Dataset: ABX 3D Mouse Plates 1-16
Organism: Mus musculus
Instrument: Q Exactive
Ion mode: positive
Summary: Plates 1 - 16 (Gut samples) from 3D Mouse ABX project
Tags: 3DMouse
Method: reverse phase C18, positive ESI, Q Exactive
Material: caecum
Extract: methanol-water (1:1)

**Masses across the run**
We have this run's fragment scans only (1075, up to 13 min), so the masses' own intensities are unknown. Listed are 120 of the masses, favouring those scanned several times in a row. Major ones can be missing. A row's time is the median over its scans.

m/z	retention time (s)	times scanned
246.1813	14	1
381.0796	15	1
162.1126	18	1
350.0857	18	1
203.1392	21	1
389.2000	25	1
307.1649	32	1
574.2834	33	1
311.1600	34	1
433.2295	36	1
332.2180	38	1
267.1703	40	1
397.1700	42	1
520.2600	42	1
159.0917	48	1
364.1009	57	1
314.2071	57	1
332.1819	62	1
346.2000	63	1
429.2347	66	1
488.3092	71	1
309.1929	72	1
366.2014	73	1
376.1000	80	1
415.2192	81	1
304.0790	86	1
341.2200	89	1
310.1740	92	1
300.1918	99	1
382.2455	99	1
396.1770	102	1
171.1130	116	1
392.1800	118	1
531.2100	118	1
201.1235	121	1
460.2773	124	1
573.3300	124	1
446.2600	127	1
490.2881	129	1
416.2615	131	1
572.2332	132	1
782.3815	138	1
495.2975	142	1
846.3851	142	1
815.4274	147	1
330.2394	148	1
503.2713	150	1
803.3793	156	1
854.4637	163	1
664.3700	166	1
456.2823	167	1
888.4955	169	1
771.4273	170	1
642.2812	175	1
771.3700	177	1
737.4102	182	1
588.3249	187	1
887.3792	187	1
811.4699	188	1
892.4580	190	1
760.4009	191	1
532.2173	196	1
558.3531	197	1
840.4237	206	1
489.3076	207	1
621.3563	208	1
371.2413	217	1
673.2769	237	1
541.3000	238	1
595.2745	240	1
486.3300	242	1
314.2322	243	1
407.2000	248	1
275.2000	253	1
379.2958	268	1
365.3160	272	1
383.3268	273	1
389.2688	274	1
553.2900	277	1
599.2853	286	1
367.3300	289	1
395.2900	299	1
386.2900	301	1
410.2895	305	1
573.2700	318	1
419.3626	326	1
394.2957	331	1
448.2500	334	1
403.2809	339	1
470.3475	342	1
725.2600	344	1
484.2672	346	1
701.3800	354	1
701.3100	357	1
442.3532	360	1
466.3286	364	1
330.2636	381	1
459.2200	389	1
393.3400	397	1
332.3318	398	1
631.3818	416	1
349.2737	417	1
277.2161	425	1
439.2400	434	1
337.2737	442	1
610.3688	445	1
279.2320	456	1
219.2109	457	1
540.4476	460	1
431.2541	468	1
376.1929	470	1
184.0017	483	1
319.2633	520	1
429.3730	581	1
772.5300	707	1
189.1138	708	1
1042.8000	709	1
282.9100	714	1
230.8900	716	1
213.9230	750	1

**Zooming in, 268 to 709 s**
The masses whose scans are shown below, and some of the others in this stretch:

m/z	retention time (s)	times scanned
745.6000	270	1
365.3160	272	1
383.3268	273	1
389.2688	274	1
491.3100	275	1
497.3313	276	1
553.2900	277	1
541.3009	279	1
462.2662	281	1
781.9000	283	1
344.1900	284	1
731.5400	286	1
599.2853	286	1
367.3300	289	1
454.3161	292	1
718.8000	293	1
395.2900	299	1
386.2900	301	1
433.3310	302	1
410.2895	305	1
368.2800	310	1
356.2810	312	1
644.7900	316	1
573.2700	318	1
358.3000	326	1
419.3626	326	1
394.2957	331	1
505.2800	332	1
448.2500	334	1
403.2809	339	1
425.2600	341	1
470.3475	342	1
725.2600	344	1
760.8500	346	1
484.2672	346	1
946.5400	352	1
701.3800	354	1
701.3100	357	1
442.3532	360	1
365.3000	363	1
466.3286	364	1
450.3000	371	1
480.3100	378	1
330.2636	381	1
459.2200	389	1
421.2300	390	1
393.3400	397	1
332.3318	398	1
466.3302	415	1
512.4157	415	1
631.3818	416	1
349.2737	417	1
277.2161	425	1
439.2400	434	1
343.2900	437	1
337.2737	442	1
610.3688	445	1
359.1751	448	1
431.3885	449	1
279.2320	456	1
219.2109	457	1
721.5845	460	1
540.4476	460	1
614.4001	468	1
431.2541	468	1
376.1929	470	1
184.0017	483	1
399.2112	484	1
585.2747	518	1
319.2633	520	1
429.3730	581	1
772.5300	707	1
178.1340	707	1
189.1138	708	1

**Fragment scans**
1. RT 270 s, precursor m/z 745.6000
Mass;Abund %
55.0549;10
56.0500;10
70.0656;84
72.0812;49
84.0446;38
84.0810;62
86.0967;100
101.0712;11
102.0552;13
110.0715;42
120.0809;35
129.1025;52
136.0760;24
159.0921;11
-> Small ions: 159.0921 C10H11N2+, 136.0760 C8H10NO+, 120.0809 C8H10N+, 110.0715 C5H8N3+, 102.0552 C4H8NO2+, 101.0712 C4H9N2O+, 86.0967 C5H12N+, 84.0810 C5H10N+, 84.0446 C4H6NO+, 72.0812 C4H10N+, 70.0656 C4H8N+, 56.0500 C3H6N+, 55.0549 C4H7+. Possible markers: 136.0760 (tyrosine immonium), 120.0809 (phenylalanine immonium), 110.0715 (histidine immonium). Formula: undetermined. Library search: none.

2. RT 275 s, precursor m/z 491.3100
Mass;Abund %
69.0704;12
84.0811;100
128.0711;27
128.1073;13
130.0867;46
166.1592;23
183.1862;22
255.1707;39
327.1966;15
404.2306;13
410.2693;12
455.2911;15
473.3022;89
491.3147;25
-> Ion formula probably C27H43N2O6+. Estimated probability 0.77.
Assigned peaks:
  m/z 69.0704 C5H9+
  m/z 84.0811 C5H10N+
  m/z 128.0711 C6H10NO2+
  m/z 128.1073 C7H14NO+
  m/z 130.0867 C6H12NO2+
  m/z 166.1592 C11H20N+
  m/z 183.1862 C11H23N2+
  m/z 255.1707 C13H23N2O3+
  m/z 327.1966 C21H27O3+
  m/z 404.2306 C22H32N2O5+•
  m/z 410.2693 C26H36NO3+
  m/z 455.2911 C27H39N2O4+ (2 H2O lost)
  m/z 473.3022 C27H41N2O5+ (H2O lost)
  m/z 491.3147 precursor

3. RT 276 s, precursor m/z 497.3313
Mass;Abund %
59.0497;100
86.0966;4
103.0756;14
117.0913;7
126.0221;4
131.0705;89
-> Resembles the [M+H]+ spectrum of PPG (8) (CC(O)COC(C)COC(C)COC(C)COC(C)COC(C)COC(C)COC(C)CO, m/z 483.3528); the precursor differs by +O -H2. That gives C24H48O10 ([M+H]+). Likely change: CH2 oxidized to a carbonyl. The link is tentative.
Assigned peaks:
  m/z 59.0497 C3H7O+
  m/z 117.0913 C6H13O2+
  m/z 131.0705 C6H11O3+

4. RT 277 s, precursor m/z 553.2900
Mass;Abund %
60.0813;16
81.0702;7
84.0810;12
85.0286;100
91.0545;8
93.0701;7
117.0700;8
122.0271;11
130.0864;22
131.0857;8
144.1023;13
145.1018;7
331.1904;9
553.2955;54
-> Small ions: 145.1018 C11H13+, 144.1023 C7H14NO2+, 131.0857 C10H11+, 130.0864 C6H12NO2+, 117.0700 C9H9+, 93.0701 C7H9+, 91.0545 C7H7+, 85.0286 C4H5O2+, 84.0810 C5H10N+, 81.0702 C6H9+, 60.0813 C3H10N+. Possible markers: 85.0286 (the acylcarnitine marker). Candidate ion formulas, none certain: C31H41N2O7+, score 0.17. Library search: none.

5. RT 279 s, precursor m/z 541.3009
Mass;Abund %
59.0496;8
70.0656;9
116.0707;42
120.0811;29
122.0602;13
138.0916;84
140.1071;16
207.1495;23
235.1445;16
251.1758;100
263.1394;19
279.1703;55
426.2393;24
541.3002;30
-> Ion C29H41N4O6+, likely [M+H]+ of C29H40N4O6; structure open. Estimated probability 0.74.
Assigned peaks:
  m/z 59.0496 C3H7O+
  m/z 70.0656 C4H8N+
  m/z 116.0707 C5H10NO2+
  m/z 120.0811 C8H10N+
  m/z 122.0602 C7H8NO+
  m/z 138.0916 C8H12NO+
  m/z 140.1071 C8H14NO+
  m/z 207.1495 C12H19N2O+
  m/z 235.1445 C13H19N2O2+
  m/z 251.1758 C14H23N2O2+
  m/z 263.1394 C14H19N2O3+
  m/z 279.1703 C15H23N2O3+
  m/z 426.2393 C24H32N3O4+
  m/z 541.3002 precursor

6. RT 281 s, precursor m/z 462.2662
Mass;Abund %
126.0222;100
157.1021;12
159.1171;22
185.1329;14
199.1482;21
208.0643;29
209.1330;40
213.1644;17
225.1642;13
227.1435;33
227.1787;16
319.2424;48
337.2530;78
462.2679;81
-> Ion formula probably C26H40NO4S+. Estimated probability 0.64.
Assigned peaks:
  m/z 126.0222 C2H8NO3S+
  m/z 157.1021 C12H13+
  m/z 159.1171 C12H15+
  m/z 185.1329 C14H17+
  m/z 199.1482 C15H19+
  m/z 208.0643 C7H14NO4S+
  m/z 209.1330 C16H17+
  m/z 213.1644 C16H21+
  m/z 225.1642 C17H21+
  m/z 227.1435 C16H19O+
  m/z 319.2424 C24H31+
  m/z 337.2530 C24H33O+
  m/z 462.2679 precursor

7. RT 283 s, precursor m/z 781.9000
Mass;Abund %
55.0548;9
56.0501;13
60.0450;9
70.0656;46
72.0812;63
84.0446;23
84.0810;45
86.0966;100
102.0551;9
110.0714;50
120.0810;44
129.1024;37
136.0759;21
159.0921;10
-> Small ions: 159.0921 C10H11N2+, 136.0759 C8H10NO+, 120.0810 C8H10N+, 110.0714 C5H8N3+, 102.0551 C4H8NO2+, 86.0966 C5H12N+, 84.0810 C5H10N+, 84.0446 C4H6NO+, 72.0812 C4H10N+, 70.0656 C4H8N+, 60.0450 C2H6NO+, 56.0501 C3H6N+, 55.0548 C4H7+. Possible markers: 136.0759 (tyrosine immonium), 120.0810 (phenylalanine immonium), 110.0714 (histidine immonium). Formula: undetermined. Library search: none.

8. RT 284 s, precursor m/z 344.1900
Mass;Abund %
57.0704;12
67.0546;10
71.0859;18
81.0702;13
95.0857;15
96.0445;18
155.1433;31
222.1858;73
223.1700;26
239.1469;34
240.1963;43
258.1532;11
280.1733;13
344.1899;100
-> Ion C17H30NO4S+, likely [M+H]+ of C17H29NO4S; structure open. Estimated probability 0.78. Likely class: Carboxylic acids and derivatives.
Assigned peaks:
  m/z 57.0704 C4H9+
  m/z 67.0546 C5H7+
  m/z 71.0859 C5H11+
  m/z 81.0702 C6H9+
  m/z 95.0857 C7H11+
  m/z 96.0445 C5H6NO+
  m/z 155.1433 C10H19O+
  m/z 222.1858 C14H24NO+
  m/z 223.1700 C14H23O2+
  m/z 239.1469 C14H23OS+
  m/z 240.1963 C14H26NO2+
  m/z 258.1532 C13H24NO2S+ (C4H6O2 lost)
  m/z 280.1733 C16H26NOS+ (CH2O2 + H2O lost)
  m/z 344.1899 precursor

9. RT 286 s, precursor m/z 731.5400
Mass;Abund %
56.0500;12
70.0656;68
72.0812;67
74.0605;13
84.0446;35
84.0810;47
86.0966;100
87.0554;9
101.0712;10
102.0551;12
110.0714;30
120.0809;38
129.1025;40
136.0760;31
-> Small ions: 136.0760 C8H10NO+, 120.0809 C8H10N+, 110.0714 C5H8N3+, 102.0551 C4H8NO2+, 101.0712 C4H9N2O+, 87.0554 C3H7N2O+, 86.0966 C5H12N+, 84.0810 C5H10N+, 84.0446 C4H6NO+, 74.0605 C3H8NO+, 72.0812 C4H10N+, 70.0656 C4H8N+, 56.0500 C3H6N+. Possible markers: 136.0760 (tyrosine immonium), 120.0809 (phenylalanine immonium), 110.0714 (histidine immonium). Formula: undetermined. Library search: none.

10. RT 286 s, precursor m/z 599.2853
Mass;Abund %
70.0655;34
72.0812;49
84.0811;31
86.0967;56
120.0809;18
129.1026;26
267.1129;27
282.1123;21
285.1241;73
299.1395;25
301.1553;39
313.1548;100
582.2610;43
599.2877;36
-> Ion C34H39N4O6+, likely [M+H]+ of C34H38N4O6; structure open. Estimated probability 0.94.
Assigned peaks:
  m/z 70.0655 C4H8N+
  m/z 72.0812 C4H10N+
  m/z 84.0811 C5H10N+
  m/z 86.0967 C5H12N+
  m/z 120.0809 C8H10N+
  m/z 267.1129 C16H15N2O2+
  m/z 282.1123 C17H16NO3+
  m/z 285.1241 C16H17N2O3+
  m/z 299.1395 C17H19N2O3+
  m/z 301.1553 C17H21N2O3+
  m/z 313.1548 C18H21N2O3+
  m/z 582.2610 C34H36N3O6+ (NH3 lost)
  m/z 599.2877 precursor
Structure candidates for C34H38N4O6 [M+H]+, most likely first:
  C=CC1=C(C)C(=Cc2[nH]c(Cc3[nH]c(C=C4NC(=O)C(C)=C4C=C)c(C)c3CCC(=O)O)c(CCC(=O)OC)c2C)NC1=O (0.11)
  C=CC1=C(C)C(=O)NC1=Cc1[nH]c(Cc2[nH]c(C=C3NC(=O)C(C)=C3C=C)c(C)c2CCC(=O)OC)c(CCC(=O)O)c1C (0.05)
  C=CC1=C(C)C(=O)NC1=CC1=NC(C(C)c2[nH]c(C=C3NC(=O)C(C)=C3C=C)c(C)c2CCC(=O)O)C(CCC(=O)O)=C1C (0.05)
  other (0.79)

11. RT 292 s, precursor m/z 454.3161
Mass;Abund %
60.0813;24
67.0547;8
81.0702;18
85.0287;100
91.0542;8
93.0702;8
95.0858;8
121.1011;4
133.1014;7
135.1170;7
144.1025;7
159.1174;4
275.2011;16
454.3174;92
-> Lipid: CAR 18:3;O2 (C25H43NO6, [M+H]+).
Assigned peaks:
  m/z 60.0813 C3H10N+
  m/z 67.0547 C5H7+
  m/z 81.0702 C6H9+
  m/z 85.0287 C4H5O2+
  m/z 91.0542 C7H7+
  m/z 93.0702 C7H9+
  m/z 95.0858 C7H11+
  m/z 121.1011 C9H13+
  m/z 133.1014 C10H13+
  m/z 135.1170 C10H15+
  m/z 144.1025 C7H14NO2+
  m/z 275.2011 C18H27O2+
  m/z 454.3174 precursor

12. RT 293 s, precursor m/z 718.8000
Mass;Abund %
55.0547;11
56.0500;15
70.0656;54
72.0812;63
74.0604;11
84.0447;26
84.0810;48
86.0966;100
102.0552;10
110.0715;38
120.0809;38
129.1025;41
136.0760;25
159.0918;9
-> Small ions: 159.0918 C10H11N2+, 136.0760 C8H10NO+, 120.0809 C8H10N+, 110.0715 C5H8N3+, 102.0552 C4H8NO2+, 86.0966 C5H12N+, 84.0810 C5H10N+, 84.0447 C4H6NO+, 74.0604 C3H8NO+, 72.0812 C4H10N+, 70.0656 C4H8N+, 56.0500 C3H6N+, 55.0547 C4H7+. Possible markers: 136.0760 (tyrosine immonium), 120.0809 (phenylalanine immonium), 110.0715 (histidine immonium). Formula: undetermined. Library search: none.

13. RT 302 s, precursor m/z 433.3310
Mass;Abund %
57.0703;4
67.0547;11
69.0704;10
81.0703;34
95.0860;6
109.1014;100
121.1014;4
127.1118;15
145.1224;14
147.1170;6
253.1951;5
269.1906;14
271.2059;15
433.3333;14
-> The ion is C27H45O4+. Estimated probability 0.96. Likely class: Steroids and steroid derivatives.
Assigned peaks:
  m/z 67.0547 C5H7+
  m/z 69.0704 C5H9+
  m/z 81.0703 C6H9+
  m/z 95.0860 C7H11+
  m/z 109.1014 C8H13+
  m/z 127.1118 C8H15O+
  m/z 145.1224 C8H17O2+
  m/z 147.1170 C11H15+
  m/z 271.2059 C19H27O+
  m/z 433.3333 precursor
Structure candidates for C27H44O4 [M+H]+, most likely first:
  C=C1CCC(O)CC1=CC=C1CCCC2(C)C1CCC2(O)C(C)(O)CCC(O)C(C)C (0.06)
  C=C1CCC(O)CC1=CC=C1CCCC2(C)C1CCC2(O)C(C)(O)CC(O)CC(C)C (0.06)
  C=C1C(=CC=C2CCCC3(C)C2CCC3C(C)C(O)CCC(C)(C)O)CC(O)CC1O (0.04)
  C=C1CCC(O)CC1=CC=C1CCCC2(C)C1CCC2(O)C(C)(O)CCCC(C)(C)O (0.03)
  other (0.81)

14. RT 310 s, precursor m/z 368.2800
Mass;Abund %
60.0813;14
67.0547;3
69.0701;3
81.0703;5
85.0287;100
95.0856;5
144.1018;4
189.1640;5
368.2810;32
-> Fragments are those of a acylcarnitine. Mass fits CAR 14:2, C21H37NO4, as [M+H]+.
Assigned peaks:
  m/z 60.0813 C3H10N+
  m/z 81.0703 C6H9+
  m/z 85.0287 C4H5O2+
  m/z 95.0856 C7H11+
  m/z 144.1018 C7H14NO2+
  m/z 189.1640 C14H21+
  m/z 368.2810 precursor

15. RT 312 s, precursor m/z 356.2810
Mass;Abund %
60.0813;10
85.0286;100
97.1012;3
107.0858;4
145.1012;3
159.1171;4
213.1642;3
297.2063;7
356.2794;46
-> CAR 13:1, C20H37NO4, [M+H]+; acylcarnitine by its class-specific fragments.
Assigned peaks:
  m/z 60.0813 C3H10N+
  m/z 85.0286 C4H5O2+
  m/z 297.2063 C17H29O4+ (C3H9N lost)
  m/z 356.2794 precursor

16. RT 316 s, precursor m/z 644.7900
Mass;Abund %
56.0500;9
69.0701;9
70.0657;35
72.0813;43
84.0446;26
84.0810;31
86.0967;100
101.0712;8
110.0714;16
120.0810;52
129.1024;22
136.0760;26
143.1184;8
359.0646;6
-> Small ions: 143.1184 C7H15N2O+, 136.0760 C8H10NO+, 120.0810 C8H10N+, 110.0714 C5H8N3+, 101.0712 C4H9N2O+, 86.0967 C5H12N+, 84.0810 C5H10N+, 84.0446 C4H6NO+, 72.0813 C4H10N+, 70.0657 C4H8N+, 69.0701 C5H9+, 56.0500 C3H6N+. Possible markers: 136.0760 (tyrosine immonium), 120.0810 (phenylalanine immonium), 110.0714 (histidine immonium). Formula: undetermined. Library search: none.

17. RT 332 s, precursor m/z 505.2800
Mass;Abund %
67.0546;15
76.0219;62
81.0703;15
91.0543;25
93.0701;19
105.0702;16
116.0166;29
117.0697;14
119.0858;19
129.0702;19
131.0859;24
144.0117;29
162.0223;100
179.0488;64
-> Small ions: 131.0859 C10H11+, 129.0702 C10H9+, 119.0858 C9H11+, 117.0697 C9H9+, 105.0702 C8H9+, 93.0701 C7H9+, 91.0543 C7H7+, 81.0703 C6H9+, 67.0546 C5H7+. Possible markers: 91.0543 (benzyl or tropylium). Formula: undetermined. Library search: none.

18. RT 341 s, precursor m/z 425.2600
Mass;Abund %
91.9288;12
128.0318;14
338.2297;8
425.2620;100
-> Ion C20H38N2NaO6+, likely [M+Na]+ of C20H38N2O6; structure open. Estimated probability 0.87. Likely class: Carboxylic acids and derivatives. Another ion of the same compound would help confirm this.
Assigned peaks:
  m/z 128.0318 C3H7NNaO3+
  m/z 338.2297 C17H33NNaO4+ (C3H5NO2 lost)
  m/z 425.2620 precursor

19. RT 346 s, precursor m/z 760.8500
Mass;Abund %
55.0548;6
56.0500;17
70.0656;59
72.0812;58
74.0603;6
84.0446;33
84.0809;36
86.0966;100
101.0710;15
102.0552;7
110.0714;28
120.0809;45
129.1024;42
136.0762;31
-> Small ions: 136.0762 C8H10NO+, 120.0809 C8H10N+, 110.0714 C5H8N3+, 102.0552 C4H8NO2+, 101.0710 C4H9N2O+, 86.0966 C5H12N+, 84.0809 C5H10N+, 84.0446 C4H6NO+, 74.0603 C3H8NO+, 72.0812 C4H10N+, 70.0656 C4H8N+, 56.0500 C3H6N+, 55.0548 C4H7+. Possible markers: 136.0762 (tyrosine immonium), 120.0809 (phenylalanine immonium), 110.0714 (histidine immonium). Formula: undetermined. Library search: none.

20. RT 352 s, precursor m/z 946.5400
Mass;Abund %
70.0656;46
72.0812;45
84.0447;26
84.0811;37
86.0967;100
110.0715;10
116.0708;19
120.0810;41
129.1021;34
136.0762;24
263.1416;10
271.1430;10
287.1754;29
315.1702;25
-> Small ions: 136.0762 C8H10NO+, 120.0810 C8H10N+, 116.0708 C5H10NO2+, 110.0715 C5H8N3+, 86.0967 C5H12N+, 84.0811 C5H10N+, 84.0447 C4H6NO+, 72.0812 C4H10N+, 70.0656 C4H8N+. Possible markers: 136.0762 (tyrosine immonium), 120.0810 (phenylalanine immonium), 86.0967 (leucine or isoleucine immonium). Formula: undetermined. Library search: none.

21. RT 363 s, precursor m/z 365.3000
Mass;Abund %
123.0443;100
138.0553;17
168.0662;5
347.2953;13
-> Small ions: 138.0553 C7H8NO2+, 123.0443 C7H7O2+. Formula: undetermined. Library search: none.

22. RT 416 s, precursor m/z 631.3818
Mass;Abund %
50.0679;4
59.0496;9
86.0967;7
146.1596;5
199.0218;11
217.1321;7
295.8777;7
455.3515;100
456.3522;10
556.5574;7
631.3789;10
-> Ion C34H56NaO9+, likely [M+Na]+ of C34H56O9; structure open. Estimated probability 0.81.
Assigned peaks:
  m/z 59.0496 C3H7O+
  m/z 199.0218 C6H8NaO6+
  m/z 455.3515 C28H48NaO3+
  m/z 631.3789 precursor

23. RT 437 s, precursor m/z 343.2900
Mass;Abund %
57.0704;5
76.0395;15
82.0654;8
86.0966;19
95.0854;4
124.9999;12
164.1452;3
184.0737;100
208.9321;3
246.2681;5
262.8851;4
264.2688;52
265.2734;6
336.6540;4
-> Small ions: 86.0966 C5H12N+, 82.0654 C5H8N+, 76.0395 C2H6NO2+, 57.0704 C4H9+. Formula: undetermined. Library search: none.

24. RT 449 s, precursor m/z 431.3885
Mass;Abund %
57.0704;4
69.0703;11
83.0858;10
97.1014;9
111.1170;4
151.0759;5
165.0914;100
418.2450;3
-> [M+H]+ of C29H50O2; a weak lead is alpha-Tocopherol, Cc1c(C)c2c(c(C)c1O)CCC(C)(CCCC(C)CCCC(C)CCCC(C)C)O2 or something close to it. Estimated probability 0.63.
Assigned peaks:
  m/z 57.0704 C4H9+
  m/z 69.0703 C5H9+
  m/z 83.0858 C6H11+
  m/z 97.1014 C7H13+
  m/z 151.0759 C9H11O2+
  m/z 165.0914 C10H13O2+

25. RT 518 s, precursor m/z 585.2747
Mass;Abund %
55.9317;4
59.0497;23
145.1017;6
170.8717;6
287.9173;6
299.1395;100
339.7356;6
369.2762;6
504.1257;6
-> Small ions: 145.1017 C11H13+, 59.0497 C3H7O+. Formula: undetermined. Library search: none.

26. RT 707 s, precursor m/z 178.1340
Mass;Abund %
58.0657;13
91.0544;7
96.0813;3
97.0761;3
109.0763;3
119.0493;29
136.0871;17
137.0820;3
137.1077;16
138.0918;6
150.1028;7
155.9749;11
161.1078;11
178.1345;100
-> Ion formula probably C10H16N3+. A better scan would help confirm this. Estimated probability 0.80.
Assigned peaks:
  m/z 58.0657 C3H8N+
  m/z 91.0544 C7H7+ (C3H9N3 lost)
  m/z 96.0813 C6H10N+ (C4H6N2 lost)
  m/z 97.0761 C5H9N2+ (C5H7N lost)
  m/z 109.0763 C6H9N2+ (C4H7N lost)
  m/z 136.0871 C7H10N3+ (C3H6 lost)
  m/z 137.1077 C8H13N2+ (C2H3N lost)
  m/z 150.1028 C8H12N3+ (C2H4 lost)
  m/z 161.1078 C10H13N2+ (NH3 lost)
  m/z 178.1345 precursor

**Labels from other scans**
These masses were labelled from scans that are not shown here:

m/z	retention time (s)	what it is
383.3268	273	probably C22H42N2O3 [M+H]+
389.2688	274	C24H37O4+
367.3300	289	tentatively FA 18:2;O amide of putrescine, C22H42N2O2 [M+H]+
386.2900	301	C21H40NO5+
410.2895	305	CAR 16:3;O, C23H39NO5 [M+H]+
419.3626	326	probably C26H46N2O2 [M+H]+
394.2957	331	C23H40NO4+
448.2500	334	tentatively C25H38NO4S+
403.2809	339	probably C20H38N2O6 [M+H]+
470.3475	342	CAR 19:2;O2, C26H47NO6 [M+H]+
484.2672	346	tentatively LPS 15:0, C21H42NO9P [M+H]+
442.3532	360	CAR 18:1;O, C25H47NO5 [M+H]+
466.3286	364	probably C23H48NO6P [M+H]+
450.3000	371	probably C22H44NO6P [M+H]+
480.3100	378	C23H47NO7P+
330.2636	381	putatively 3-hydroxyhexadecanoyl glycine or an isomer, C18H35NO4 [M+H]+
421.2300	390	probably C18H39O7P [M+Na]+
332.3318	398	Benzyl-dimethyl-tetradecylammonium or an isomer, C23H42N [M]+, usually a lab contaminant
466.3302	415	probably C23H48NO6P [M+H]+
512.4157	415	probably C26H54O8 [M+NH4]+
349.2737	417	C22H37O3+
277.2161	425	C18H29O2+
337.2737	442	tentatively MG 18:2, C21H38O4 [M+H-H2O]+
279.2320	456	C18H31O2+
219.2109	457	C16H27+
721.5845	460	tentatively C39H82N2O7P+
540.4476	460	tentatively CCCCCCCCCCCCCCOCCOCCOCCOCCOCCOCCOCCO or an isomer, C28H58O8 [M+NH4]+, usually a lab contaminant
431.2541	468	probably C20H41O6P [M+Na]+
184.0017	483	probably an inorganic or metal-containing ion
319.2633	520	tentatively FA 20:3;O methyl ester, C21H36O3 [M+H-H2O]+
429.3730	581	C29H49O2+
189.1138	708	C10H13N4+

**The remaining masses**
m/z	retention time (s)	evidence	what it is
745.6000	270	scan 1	unknown
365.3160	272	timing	probably [M+H-H2O]+ of the molecule that gives 383.3268 (C22H42N2O3)
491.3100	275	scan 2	tentatively C27H43N2O6+
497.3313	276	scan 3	probably C24H48O10 [M+H]+
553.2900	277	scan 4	unknown
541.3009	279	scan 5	probably C29H40N4O6 [M+H]+
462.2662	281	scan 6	tentatively C26H40NO4S+
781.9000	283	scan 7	unknown
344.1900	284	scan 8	probably C17H29NO4S [M+H]+
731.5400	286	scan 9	unknown
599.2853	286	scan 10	probably C34H38N4O6 [M+H]+
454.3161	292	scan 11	CAR 18:3;O2, C25H43NO6 [M+H]+
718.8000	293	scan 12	unknown
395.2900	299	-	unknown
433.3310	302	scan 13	C27H45O4+
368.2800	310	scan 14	CAR 14:2, C21H37NO4 [M+H]+
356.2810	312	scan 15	CAR 13:1, C20H37NO4 [M+H]+
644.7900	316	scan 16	unknown
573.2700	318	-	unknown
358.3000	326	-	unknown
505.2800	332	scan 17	unknown
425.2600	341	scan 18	probably C20H38N2O6 [M+Na]+
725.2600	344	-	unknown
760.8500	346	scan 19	unknown
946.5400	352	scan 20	unknown
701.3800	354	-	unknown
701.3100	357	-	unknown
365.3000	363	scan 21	unknown
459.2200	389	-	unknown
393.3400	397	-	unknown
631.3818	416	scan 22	probably C34H56O9 [M+Na]+
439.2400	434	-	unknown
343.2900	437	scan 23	unknown
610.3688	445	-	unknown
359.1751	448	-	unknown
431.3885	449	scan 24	tentatively alpha-Tocopherol or an isomer, C29H50O2 [M+H]+
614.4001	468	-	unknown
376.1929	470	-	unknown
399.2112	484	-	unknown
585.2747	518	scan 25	unknown
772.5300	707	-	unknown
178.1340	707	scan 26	tentatively C10H16N3+

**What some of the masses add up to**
- At 273 s, 2 masses probably come from one molecule, C22H42N2O3: 383.3268 [M+H]+ and 365.3160 [M+H-H2O]+.